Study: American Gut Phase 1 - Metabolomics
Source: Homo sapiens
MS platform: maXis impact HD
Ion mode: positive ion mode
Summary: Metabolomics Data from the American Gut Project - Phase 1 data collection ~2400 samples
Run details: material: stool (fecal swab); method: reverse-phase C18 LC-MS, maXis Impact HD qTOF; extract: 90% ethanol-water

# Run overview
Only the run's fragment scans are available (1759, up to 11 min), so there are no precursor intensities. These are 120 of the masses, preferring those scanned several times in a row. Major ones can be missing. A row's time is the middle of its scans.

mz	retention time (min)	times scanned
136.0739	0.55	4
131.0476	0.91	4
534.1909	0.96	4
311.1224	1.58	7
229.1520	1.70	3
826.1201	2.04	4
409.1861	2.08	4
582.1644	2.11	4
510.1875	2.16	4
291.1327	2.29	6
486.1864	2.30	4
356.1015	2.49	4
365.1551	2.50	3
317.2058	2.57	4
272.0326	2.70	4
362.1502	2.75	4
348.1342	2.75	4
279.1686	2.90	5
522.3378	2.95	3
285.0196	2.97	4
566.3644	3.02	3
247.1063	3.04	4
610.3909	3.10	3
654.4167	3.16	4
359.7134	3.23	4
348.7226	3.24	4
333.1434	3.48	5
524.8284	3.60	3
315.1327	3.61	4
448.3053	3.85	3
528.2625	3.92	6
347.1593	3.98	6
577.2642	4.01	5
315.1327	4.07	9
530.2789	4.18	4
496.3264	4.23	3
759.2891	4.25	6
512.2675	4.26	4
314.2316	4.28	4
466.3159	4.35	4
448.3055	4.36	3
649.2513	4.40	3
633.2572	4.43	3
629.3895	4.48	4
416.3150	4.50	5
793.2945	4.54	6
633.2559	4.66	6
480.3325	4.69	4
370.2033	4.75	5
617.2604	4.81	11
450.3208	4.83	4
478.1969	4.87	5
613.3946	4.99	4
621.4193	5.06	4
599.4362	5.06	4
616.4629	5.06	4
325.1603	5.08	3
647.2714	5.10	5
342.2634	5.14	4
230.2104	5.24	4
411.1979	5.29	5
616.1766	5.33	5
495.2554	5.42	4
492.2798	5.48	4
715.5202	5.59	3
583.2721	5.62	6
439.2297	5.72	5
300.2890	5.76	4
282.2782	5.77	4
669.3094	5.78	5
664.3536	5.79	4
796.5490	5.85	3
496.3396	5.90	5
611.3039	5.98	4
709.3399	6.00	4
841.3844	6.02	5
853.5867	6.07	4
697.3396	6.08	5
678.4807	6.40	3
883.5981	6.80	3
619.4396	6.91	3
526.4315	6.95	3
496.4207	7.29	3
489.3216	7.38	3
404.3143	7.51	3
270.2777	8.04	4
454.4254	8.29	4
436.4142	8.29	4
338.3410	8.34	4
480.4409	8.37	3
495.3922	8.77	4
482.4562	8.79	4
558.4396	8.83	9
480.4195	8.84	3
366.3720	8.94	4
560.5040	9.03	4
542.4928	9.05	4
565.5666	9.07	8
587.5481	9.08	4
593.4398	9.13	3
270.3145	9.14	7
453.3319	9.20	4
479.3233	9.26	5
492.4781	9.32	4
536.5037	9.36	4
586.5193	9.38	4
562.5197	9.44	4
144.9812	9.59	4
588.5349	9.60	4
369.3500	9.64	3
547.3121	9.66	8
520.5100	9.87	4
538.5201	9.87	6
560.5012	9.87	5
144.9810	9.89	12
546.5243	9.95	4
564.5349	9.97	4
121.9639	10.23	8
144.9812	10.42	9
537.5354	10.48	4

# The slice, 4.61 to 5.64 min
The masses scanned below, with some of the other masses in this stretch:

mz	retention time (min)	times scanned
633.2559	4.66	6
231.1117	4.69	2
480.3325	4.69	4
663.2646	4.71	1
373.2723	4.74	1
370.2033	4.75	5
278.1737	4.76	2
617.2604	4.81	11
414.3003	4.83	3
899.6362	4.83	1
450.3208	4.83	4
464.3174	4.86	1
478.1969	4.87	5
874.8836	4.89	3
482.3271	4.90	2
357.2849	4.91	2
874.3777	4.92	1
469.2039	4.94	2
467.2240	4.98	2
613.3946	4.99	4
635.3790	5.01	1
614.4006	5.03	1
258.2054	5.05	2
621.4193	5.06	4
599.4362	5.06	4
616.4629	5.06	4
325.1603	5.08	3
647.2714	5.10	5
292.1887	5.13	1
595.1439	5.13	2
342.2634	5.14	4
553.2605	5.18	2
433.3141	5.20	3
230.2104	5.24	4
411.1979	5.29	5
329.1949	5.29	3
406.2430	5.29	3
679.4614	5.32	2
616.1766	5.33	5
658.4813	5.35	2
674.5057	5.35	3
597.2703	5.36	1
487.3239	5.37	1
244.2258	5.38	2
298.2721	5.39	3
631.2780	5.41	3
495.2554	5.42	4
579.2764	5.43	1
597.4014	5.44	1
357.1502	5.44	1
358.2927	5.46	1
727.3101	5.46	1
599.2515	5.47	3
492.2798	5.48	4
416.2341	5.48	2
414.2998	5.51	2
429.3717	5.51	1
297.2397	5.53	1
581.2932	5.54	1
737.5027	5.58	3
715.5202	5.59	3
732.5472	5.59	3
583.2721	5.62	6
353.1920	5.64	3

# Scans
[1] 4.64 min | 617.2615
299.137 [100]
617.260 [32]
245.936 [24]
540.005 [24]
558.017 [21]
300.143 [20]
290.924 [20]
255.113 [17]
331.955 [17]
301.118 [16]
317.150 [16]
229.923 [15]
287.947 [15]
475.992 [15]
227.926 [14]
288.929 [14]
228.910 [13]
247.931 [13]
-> Tentative composition C33H37N4O8+. This scan alone may not settle the call. Some main peaks are unassigned, so the spectrum may be mixed.

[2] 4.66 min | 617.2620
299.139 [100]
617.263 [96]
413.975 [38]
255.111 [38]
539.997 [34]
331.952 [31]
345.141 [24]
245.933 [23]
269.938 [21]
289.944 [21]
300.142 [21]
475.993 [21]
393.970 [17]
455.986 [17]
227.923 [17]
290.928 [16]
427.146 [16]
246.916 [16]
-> Tentative composition C33H37N4O8+. This scan alone may not settle the call. Some main peaks are unassigned, so the spectrum may be mixed.

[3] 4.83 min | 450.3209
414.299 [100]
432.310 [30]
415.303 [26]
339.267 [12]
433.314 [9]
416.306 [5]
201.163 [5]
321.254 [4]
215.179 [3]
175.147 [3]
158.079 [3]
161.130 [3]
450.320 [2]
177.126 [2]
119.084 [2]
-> Neutral formula C26H43NO5 ([M+H]+); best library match Glycoursodeoxycholic acid, SMILES CC(CCC(=O)NCC(=O)O)C1CCC2C3C(O)CC4CC(O)CCC4(C)C3CCC12C. Ambiguous: Glycohyodeoxycholic acid (CC(CCC(=O)NCC(=O)O)C1CCC2C3CC(O)C4CC(O)CCC4(C)C3CCC12C) fits too.
Peak assignments:
  450.320 C26H44NO5+ precursor
  432.310 C26H42NO4+ (H2O lost)
  414.299 C26H40NO3+ (2 H2O lost)
  339.267 C24H35O+
  321.254 C24H33+
  215.179 C16H23+
  201.163 C15H21+
  177.126 C12H17O+
  175.147 C13H19+
  161.130 C12H17+
  158.079 C7H12NO3+

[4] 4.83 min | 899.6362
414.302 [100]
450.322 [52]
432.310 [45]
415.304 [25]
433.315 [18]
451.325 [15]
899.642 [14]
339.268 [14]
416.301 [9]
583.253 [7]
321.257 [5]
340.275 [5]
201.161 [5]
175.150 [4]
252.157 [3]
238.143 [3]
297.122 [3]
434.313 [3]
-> Comes out with scan 3, and the two masses fit one molecule, C26H43NO5, as [M+H]+ there and [2M+H]+ here. So this ion is probably C52H87N2O10+.
Peak assignments:
  432.310 C26H42NO4+
  339.268 C24H35O+
  321.257 C24H33+
  201.161 C15H21+

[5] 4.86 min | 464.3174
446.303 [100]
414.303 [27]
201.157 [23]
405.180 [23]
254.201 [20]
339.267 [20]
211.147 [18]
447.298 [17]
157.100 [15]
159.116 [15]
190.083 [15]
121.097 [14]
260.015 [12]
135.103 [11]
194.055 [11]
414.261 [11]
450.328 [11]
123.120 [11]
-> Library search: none. No formula scored well. Precursor loses H2O to 446.303. Low-mass fragments fit 159.116 C12H15+, 157.100 C12H13+.

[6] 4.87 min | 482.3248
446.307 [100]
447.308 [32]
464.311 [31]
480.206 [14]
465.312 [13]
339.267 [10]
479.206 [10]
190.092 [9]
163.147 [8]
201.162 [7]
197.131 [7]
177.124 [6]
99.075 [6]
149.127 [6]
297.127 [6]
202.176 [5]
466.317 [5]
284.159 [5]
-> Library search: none. No formula scored well. Precursor loses H2O to 464.311. Low-mass fragments fit 149.127 C6H17N2O2+.

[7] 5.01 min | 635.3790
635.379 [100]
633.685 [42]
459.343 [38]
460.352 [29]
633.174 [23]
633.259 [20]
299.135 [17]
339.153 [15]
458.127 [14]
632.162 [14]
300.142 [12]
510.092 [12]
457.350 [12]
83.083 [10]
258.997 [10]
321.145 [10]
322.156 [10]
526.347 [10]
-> Tentative composition C33H56NaO10+. Another ion of the same compound would help confirm this.

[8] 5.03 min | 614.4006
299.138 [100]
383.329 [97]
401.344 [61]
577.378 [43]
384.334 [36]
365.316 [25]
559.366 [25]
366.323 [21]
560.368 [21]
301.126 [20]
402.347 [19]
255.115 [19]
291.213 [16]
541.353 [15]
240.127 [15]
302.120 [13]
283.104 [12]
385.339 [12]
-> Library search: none. Formula candidates: C29H61NO10P+ 0.11. Precursor loses 3 H2O to 560.368.

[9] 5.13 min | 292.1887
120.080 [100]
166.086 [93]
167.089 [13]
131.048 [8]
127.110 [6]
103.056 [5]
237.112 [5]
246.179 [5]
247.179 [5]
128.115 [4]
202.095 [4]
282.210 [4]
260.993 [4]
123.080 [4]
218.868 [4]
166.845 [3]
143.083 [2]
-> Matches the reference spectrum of Phe-C8:0. Formula C17H25NO3, ion [M+H]+, structure CCCCCCCC(=O)NC(Cc1ccccc1)C(=O)O.
Peak assignments:
  166.086 C9H12NO2+ (*NC(Cc1ccccc1)C(=O)O)
  131.048 C9H7O+ (C8H19NO2 lost)
  127.110 C8H15O+ (*C(=O)CCCCCCC)
  120.080 C8H10N+ phenylalanine immonium

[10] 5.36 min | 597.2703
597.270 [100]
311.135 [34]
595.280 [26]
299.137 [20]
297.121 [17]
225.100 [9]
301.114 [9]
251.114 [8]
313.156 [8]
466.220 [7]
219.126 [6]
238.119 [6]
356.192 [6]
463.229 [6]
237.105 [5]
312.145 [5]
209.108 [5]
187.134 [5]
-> Tentative composition C34H37N4O6+. This scan alone may not settle the call.
Peak assignments:
  597.270 C34H37N4O6+ precursor
  466.220 C27H32NO6+ (C7H5N3 lost)
  463.229 C26H31N4O4+ (C8H6O2 lost)
  313.156 C23H21O+
  299.137 C17H19N2O3+
  237.105 C8H17N2O6+
  225.100 C14H13N2O+
  209.108 C14H13N2+

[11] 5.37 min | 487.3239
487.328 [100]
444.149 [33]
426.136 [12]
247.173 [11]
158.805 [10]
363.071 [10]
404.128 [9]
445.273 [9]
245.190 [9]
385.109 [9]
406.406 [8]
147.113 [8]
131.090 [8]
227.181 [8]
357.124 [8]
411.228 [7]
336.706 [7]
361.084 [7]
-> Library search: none. No formula scored well. Precursor loses C3H6 to 445.273.

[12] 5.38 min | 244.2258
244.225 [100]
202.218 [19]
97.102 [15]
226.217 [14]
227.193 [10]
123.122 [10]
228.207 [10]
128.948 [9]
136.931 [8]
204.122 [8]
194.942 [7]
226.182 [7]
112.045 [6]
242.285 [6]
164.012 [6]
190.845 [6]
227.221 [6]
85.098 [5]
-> Tentative composition C14H30NO2+.

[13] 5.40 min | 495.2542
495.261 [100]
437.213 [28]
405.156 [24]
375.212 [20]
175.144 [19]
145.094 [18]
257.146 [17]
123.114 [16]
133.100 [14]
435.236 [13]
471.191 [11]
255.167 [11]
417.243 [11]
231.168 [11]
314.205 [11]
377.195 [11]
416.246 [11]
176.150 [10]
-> Tentative composition C26H39O9+. This scan alone may not settle the call.

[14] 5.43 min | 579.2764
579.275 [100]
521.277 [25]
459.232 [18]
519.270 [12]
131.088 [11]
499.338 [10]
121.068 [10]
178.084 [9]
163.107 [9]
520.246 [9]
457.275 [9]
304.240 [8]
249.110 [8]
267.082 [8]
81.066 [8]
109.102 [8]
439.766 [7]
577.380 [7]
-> Tentative composition C28H44NaO11+. This scan alone may not settle the call.

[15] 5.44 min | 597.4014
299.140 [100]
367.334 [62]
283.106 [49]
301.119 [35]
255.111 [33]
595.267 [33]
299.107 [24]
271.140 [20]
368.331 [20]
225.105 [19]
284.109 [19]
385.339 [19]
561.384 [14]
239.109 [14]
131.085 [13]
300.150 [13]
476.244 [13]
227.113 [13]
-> Tentative composition C33H57O9+. Another ion of the same compound would help confirm this.
Peak assignments:
  367.334 C27H43+
  301.119 C21H17O2+
  299.140 C22H19O+
  271.140 C10H23O8+
  239.109 C9H19O7+
  227.113 C8H19O7+
  131.085 C10H11+

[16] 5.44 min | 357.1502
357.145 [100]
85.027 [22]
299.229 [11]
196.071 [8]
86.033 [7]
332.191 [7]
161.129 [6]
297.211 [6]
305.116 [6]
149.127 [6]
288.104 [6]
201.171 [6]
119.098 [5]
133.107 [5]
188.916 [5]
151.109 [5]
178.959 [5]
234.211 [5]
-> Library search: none. No formula scored well. Low-mass fragments fit 149.127 C6H17N2O2+.

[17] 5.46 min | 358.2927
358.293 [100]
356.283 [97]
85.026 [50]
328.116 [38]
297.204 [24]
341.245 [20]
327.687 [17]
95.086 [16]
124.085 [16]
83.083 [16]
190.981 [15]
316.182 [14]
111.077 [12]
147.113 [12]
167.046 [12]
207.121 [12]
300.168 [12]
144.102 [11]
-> Tentative composition C20H40NO4+. This scan alone may not settle the call.

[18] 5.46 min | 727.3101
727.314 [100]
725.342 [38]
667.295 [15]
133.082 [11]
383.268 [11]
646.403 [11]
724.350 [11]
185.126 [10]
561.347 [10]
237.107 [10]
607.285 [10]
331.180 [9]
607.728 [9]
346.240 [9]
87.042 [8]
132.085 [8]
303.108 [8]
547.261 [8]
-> Tentative composition C33H52NaO16+. This scan alone may not settle the call.

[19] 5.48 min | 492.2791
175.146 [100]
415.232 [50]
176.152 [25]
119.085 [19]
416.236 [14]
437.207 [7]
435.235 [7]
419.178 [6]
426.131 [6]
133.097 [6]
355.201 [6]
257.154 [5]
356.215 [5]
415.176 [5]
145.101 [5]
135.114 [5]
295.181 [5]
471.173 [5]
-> C23H42NO10+; most likely C23H38O10 as [M+NH4]+. No structure assigned.
Ranked candidates for C23H38O10 [M+NH4]+:
  (4,6,7,9-tetraacetyloxy-5-propyldecan-2-yl) acetate, CCCC(C(CC(C)OC(C)=O)OC(C)=O)C(OC(C)=O)C(CC(C)OC(C)=O)OC(C)=O: 0.09
  CCCC(CC(CC(CC(CC(C)OC(C)=O)OC(C)=O)OC(C)=O)OC(C)=O)OC(C)=O (in silico): 0.05
  not listed: 0.86
Peak assignments:
  415.232 C21H35O8+ (C2H7NO2 lost)
  257.154 C17H21O2+
  175.146 C13H19+
  145.101 C11H13+
  119.085 C9H11+

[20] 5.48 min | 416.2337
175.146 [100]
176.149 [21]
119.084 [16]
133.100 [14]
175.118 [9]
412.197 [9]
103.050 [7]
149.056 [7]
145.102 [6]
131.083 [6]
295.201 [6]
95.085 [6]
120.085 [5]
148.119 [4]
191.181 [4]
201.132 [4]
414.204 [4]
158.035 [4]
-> Tentative composition C23H34N3O2S+. This scan alone may not settle the call.
Ranked candidates for C23H33N3O2S [M+H]+:
  Cc1cc(C(C)(C)C)cc(C)c1CN1CCN(c2ccc(S(N)(=O)=O)cc2)CC1: 0.10
  not listed: 0.90
Peak assignments:
  175.146 C13H19+
  145.102 C11H13+
  133.100 C10H13+
  119.084 C9H11+
  103.050 C3H7N2O2+
  95.085 C7H11+

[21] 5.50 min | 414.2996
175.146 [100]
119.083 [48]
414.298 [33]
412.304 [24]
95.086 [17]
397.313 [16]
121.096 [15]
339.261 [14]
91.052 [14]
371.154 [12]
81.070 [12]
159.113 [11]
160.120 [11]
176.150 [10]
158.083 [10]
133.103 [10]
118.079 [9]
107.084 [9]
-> Tentative composition C26H40NO3+.
Ranked candidates for C26H41NO4 [M+H-H2O]+:
  CC(CCC(=O)NCC(=O)O)C1CCC2C3CC=C4CC(O)CCC4(C)C3CCC12C: 0.10
  not listed: 0.90
Peak assignments:
  414.298 C26H40NO3+ precursor
  175.146 C13H19+
  119.083 C9H11+
  107.084 C8H11+
  95.086 C7H11+
  91.052 C7H7+
  81.070 C6H9+

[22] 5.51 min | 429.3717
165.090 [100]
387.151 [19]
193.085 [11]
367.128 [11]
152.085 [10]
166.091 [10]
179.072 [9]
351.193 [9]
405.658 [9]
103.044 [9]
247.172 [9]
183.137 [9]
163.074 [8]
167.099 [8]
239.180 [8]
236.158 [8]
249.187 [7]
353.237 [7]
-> Tentative composition C29H49O2+.
Peak assignments:
  183.137 C11H19O2+
  165.090 C10H13O2+
  163.074 C10H11O2+

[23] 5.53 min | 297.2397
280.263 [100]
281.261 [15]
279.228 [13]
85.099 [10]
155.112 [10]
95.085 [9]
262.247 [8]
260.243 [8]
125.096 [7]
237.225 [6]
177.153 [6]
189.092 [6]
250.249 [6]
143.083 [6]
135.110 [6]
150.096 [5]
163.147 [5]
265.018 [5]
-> The ion is C18H33O3+. This scan alone may not settle the call. Some main peaks are unassigned, so the spectrum may be mixed.

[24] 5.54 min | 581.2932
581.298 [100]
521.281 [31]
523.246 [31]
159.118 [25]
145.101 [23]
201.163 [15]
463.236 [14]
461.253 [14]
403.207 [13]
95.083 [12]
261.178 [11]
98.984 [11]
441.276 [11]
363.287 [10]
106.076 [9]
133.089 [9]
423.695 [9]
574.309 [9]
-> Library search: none. No formula scored well. Low-mass fragments fit 145.101 C11H13+.

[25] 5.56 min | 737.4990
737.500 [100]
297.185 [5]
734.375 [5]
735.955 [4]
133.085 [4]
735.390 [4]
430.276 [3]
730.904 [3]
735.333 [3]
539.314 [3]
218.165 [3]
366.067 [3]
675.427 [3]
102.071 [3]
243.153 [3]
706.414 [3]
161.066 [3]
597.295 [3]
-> The ion is C36H74NaO13+. Another ion of the same compound would help confirm this.

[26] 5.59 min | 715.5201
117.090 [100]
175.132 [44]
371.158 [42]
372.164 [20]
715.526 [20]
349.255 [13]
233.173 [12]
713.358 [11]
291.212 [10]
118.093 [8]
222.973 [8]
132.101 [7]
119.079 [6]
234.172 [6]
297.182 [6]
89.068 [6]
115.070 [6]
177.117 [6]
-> [M+H]+ of C36H74O13, probably PPG (12), CC(O)COC(C)COC(C)COC(C)COC(C)COC(C)COC(C)COC(C)COC(C)COC(C)COC(C)COC(C)CO. Class: Organooxygen compounds.
Ranked candidates for C36H74O13 [M+H]+:
  PPG (12), CC(O)COC(C)COC(C)COC(C)COC(C)COC(C)COC(C)COC(C)COC(C)COC(C)COC(C)COC(C)CO: 0.83
  not listed: 0.17
Peak assignments:
  349.255 C18H37O6+
  297.182 C20H25O2+
  233.173 C12H25O4+
  175.132 C9H19O3+
  117.090 C6H13O2+

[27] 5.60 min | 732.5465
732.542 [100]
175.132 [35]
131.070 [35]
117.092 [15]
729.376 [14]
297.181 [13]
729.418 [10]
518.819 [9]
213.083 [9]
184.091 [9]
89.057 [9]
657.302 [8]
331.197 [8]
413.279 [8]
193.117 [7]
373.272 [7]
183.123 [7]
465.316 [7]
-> Elutes with scan 26, and together they fit one molecule, C36H74O13, as [M+H]+ there and [M+NH4]+ here. That would make the ion C36H78NO13+.
Peak assignments:
  732.542 C36H78NO13+ precursor
  373.272 C24H37O3+
  297.181 C20H25O2+
  175.132 C9H19O3+
  131.070 C6H11O3+
  117.092 C6H13O2+

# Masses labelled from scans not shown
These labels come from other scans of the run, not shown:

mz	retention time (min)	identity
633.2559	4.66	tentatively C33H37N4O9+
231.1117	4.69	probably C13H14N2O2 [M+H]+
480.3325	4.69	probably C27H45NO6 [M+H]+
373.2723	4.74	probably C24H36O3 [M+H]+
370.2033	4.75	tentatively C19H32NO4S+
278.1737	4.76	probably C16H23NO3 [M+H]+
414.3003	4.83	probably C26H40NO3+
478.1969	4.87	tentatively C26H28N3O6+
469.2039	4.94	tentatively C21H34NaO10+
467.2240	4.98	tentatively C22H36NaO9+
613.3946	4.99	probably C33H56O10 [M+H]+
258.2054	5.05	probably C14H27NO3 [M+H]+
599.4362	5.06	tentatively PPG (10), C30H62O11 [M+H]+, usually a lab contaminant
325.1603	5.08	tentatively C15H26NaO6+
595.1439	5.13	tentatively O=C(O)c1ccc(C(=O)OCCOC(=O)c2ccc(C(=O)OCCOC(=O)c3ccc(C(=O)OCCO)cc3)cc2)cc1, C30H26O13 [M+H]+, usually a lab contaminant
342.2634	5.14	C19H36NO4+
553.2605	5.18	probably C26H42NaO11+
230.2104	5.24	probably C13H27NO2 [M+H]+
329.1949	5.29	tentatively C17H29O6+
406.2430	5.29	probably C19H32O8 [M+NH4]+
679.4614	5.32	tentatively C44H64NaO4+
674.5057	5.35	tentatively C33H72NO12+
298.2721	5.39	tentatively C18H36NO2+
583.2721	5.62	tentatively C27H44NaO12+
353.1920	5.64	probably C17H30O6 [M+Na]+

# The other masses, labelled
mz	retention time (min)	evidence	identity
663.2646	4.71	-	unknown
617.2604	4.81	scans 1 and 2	tentatively C33H37N4O8+ (the spectrum may be mixed)
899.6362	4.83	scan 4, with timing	probably [2M+H]+ of the molecule that gives 450.3208 (putatively Glycoursodeoxycholic acid or an isomer)
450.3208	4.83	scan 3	putatively Glycoursodeoxycholic acid or an isomer, C26H43NO5 [M+H]+
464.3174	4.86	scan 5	unknown
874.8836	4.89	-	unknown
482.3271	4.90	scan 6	unknown
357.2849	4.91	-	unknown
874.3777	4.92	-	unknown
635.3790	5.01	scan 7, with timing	probably [M+Na]+ of the molecule that gives 613.3946 (C33H56O10)
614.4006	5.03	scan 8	unknown
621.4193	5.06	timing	probably [M+Na]+ of the molecule that gives 599.4362 (tentatively PPG (10)), usually a lab contaminant
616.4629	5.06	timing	probably [M+NH4]+ of the molecule that gives 599.4362 (tentatively PPG (10)), usually a lab contaminant
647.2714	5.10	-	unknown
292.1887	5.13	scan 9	putatively Phe-C8:0, C17H25NO3 [M+H]+
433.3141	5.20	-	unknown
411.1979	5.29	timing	probably [M+Na]+ of the molecule that gives 406.2430 (C19H32O8)
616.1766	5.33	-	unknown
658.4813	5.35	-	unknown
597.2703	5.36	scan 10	tentatively C34H37N4O6+
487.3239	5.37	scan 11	unknown
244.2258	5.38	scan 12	tentatively C14H30NO2+
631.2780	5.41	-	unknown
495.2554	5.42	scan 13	tentatively C26H39O9+
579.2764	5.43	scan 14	tentatively C28H44NaO11+
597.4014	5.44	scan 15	tentatively C33H57O9+
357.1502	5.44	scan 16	unknown
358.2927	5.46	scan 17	tentatively C20H40NO4+
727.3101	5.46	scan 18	tentatively C33H52NaO16+
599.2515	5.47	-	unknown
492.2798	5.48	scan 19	probably C23H38O10 [M+NH4]+
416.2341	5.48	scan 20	tentatively C23H34N3O2S+
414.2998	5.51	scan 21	tentatively C26H40NO3+
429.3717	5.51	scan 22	tentatively C29H49O2+
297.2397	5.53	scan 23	probably C18H33O3+ (the spectrum may be mixed)
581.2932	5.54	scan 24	unknown
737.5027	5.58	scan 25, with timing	probably [M+Na]+ of the molecule that gives 715.5202 (likely PPG (12)), usually a lab contaminant
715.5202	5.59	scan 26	likely PPG (12), C36H74O13 [M+H]+, usually a lab contaminant
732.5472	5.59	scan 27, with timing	probably [M+NH4]+ of the molecule that gives 715.5202 (likely PPG (12)), usually a lab contaminant

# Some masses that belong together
- At 4.83 min, 2 masses probably come from one molecule, putatively Glycoursodeoxycholic acid or an isomer (C26H43NO5): 450.3208 [M+H]+ and 899.6362 [2M+H]+.
- At 4.99 min, 2 masses probably come from one molecule, C33H56O10: 613.3946 [M+H]+ and 635.3790 [M+Na]+.
- At 5.06 min, 3 masses probably come from one molecule, tentatively PPG (10) (C30H62O11), usually a lab contaminant: 599.4362 [M+H]+, 621.4193 [M+Na]+ and 616.4629 [M+NH4]+.
- At 5.29 min, 2 masses probably come from one molecule, C19H32O8: 406.2430 [M+NH4]+ and 411.1979 [M+Na]+.
- At 5.59 min, 3 masses probably come from one molecule, likely PPG (12) (C36H74O13), usually a lab contaminant: 715.5202 [M+H]+, 737.5027 [M+Na]+ and 732.5472 [M+NH4]+.